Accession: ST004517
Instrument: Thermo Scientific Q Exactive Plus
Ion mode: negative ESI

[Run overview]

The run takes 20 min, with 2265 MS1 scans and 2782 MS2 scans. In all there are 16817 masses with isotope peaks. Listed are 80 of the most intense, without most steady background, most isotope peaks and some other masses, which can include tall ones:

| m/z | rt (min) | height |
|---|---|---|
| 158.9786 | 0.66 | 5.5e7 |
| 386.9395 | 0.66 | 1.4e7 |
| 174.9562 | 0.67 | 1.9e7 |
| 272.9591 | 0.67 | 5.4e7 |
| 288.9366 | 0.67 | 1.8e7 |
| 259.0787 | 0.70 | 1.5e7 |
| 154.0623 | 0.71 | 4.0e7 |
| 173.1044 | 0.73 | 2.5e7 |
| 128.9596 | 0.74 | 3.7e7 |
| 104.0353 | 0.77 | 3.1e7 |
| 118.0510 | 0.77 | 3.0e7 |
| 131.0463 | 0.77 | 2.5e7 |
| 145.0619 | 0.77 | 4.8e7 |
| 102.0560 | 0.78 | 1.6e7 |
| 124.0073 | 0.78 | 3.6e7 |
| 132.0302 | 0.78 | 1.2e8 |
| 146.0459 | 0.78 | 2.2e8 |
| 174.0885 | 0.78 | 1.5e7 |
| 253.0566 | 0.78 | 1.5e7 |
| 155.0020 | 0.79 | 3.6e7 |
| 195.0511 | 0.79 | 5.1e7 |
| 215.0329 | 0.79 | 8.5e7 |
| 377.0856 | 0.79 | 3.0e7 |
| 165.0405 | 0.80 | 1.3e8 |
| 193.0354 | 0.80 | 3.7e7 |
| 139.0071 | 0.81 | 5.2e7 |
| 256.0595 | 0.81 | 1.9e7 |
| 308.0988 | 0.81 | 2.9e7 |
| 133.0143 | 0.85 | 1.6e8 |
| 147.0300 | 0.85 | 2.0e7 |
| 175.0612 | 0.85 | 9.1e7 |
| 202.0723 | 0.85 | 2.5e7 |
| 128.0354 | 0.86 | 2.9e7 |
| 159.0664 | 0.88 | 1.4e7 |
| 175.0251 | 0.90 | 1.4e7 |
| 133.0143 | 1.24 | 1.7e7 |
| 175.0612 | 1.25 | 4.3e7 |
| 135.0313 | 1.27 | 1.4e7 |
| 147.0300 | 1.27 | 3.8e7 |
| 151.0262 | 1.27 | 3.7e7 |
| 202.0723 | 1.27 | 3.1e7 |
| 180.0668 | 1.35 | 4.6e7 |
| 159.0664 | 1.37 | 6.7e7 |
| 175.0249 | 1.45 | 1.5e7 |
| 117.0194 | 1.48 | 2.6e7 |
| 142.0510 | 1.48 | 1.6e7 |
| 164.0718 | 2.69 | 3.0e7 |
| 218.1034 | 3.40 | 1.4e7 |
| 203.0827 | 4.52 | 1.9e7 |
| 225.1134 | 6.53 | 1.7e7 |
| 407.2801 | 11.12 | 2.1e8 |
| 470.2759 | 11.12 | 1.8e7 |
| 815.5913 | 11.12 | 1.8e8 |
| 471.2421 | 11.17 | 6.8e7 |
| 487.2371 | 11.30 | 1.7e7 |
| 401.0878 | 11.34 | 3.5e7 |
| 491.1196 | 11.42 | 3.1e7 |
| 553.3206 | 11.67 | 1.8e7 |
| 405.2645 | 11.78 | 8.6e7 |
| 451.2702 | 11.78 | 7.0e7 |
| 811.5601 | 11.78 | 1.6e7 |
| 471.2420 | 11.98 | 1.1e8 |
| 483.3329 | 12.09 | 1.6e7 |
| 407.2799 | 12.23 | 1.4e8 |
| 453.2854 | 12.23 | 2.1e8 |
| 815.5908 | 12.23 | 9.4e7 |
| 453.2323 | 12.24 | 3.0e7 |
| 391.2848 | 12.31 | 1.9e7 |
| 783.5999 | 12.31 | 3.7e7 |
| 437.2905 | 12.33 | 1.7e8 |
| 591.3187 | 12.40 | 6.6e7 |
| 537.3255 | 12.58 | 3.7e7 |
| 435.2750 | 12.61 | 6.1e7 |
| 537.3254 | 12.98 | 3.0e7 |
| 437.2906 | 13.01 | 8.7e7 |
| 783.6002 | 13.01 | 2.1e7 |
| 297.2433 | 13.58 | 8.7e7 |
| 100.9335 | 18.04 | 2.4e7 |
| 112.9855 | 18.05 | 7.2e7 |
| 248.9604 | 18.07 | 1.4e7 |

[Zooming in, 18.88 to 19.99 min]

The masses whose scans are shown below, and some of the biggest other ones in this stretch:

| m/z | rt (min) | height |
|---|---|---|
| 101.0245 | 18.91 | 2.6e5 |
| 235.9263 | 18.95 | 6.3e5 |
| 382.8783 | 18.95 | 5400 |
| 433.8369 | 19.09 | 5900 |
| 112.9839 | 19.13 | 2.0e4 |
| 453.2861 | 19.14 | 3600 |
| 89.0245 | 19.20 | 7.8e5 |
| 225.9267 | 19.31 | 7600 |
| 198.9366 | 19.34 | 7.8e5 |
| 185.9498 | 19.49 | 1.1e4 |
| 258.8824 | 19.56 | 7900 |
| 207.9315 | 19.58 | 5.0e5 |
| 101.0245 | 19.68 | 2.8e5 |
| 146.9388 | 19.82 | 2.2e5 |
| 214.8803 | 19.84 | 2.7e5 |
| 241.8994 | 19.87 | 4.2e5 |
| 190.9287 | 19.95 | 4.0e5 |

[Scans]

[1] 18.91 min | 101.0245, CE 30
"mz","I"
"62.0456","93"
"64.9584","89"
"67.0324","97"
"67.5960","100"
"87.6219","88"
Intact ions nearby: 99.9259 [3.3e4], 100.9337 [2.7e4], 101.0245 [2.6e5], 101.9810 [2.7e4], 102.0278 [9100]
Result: Composition C4H5O3-; not identified further. Some main peaks are unassigned, so the spectrum may be mixed.

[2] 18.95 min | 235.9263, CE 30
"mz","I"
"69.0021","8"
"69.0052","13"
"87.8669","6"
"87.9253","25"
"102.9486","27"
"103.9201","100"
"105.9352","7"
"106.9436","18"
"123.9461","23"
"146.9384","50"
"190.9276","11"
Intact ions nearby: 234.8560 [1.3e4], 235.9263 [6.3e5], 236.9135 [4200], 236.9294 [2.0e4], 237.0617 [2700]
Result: Reads as inorganic or metal-containing ion.

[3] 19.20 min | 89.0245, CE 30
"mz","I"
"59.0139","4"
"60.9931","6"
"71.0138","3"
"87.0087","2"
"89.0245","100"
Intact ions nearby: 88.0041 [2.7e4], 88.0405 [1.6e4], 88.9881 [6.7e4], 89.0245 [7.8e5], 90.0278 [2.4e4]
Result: C3H5O3-; most likely C3H6O3 as [M-H]-. No structure assigned.
Chance of each structure for C3H6O3 [M-H]-:
  3-hydroxypropionic acid, O=C(O)CCO 0.24
  Dihydroxyacetone, O=C(CO)CO 0.14
  oxetane-2,2-diol, OC1(O)CCO1 0.03
  none of these 0.59
Peaks:
  59.0139: C2H3O2- loss of CH2O
  60.9931: CHO3- loss of C2H4
  71.0138: C3H3O2- loss of H2O
  89.0245: precursor

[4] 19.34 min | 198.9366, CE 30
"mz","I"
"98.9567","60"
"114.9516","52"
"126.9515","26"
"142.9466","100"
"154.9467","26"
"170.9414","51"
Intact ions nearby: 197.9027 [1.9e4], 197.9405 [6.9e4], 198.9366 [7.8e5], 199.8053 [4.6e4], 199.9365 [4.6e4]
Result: Reads as inorganic or metal-containing ion.

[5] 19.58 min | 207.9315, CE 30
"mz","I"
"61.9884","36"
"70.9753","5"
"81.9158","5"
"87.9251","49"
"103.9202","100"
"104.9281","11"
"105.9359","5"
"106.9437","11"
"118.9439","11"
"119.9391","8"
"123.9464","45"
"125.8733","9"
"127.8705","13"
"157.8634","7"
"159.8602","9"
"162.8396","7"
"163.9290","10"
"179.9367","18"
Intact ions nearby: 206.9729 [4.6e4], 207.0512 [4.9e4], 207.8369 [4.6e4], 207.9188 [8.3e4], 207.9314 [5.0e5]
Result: Reads as inorganic or metal-containing ion.

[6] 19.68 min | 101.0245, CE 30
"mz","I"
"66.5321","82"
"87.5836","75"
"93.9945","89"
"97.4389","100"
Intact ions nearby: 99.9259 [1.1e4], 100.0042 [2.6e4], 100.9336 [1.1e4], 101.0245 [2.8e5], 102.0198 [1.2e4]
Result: Tentative composition C4H5O3-. A better scan would help confirm this. Some main peaks are unassigned, so the spectrum may be mixed.

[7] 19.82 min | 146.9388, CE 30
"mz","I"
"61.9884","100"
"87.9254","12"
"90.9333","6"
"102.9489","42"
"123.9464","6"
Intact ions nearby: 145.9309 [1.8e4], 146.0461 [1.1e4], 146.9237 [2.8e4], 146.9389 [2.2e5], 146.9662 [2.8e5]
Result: Reads as inorganic or metal-containing ion. The spectrum may be mixed.

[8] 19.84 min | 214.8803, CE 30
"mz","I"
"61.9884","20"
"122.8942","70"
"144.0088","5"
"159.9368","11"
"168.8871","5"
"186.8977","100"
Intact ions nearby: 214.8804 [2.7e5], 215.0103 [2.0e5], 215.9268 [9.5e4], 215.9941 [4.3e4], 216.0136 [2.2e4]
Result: Reads as inorganic or metal-containing ion.

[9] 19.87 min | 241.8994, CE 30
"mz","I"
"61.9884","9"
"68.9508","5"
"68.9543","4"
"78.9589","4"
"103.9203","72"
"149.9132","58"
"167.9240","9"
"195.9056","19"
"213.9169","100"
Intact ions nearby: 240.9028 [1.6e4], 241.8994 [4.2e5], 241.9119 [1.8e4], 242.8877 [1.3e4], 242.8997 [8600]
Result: Reads as inorganic or metal-containing ion.

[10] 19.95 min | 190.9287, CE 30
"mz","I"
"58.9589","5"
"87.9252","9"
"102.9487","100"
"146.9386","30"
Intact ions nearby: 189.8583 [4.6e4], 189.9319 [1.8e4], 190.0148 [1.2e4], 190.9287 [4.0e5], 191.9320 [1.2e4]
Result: Reads as inorganic or metal-containing ion.

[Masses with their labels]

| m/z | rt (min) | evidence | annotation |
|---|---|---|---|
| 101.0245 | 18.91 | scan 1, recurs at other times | probably C4H5O3- (the spectrum may be mixed) (perhaps background, or a peak's tail) |
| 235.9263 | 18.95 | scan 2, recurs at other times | probably an inorganic or metal-containing ion (perhaps background, or a peak's tail) |
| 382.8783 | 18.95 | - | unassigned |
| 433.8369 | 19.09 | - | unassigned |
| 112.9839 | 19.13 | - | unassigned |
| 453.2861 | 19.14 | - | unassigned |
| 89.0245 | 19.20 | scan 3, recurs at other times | probably C3H6O3 [M-H]- (perhaps background, or a peak's tail) |
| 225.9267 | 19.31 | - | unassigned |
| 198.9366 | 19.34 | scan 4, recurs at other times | probably an inorganic or metal-containing ion (perhaps background, or a peak's tail) |
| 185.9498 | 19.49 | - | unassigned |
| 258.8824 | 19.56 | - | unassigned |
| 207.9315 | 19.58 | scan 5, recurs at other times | probably an inorganic or metal-containing ion (perhaps background, or a peak's tail) |
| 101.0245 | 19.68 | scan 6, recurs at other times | tentatively C4H5O3- (the spectrum may be mixed) (perhaps background, or a peak's tail) |
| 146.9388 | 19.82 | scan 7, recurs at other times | probably an inorganic or metal-containing ion (perhaps background, or a peak's tail) |
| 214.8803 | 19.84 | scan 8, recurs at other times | probably an inorganic or metal-containing ion (perhaps background, or a peak's tail) |
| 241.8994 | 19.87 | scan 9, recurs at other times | probably an inorganic or metal-containing ion (perhaps background, or a peak's tail) |
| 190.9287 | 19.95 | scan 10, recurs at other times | probably an inorganic or metal-containing ion (perhaps background, or a peak's tail) |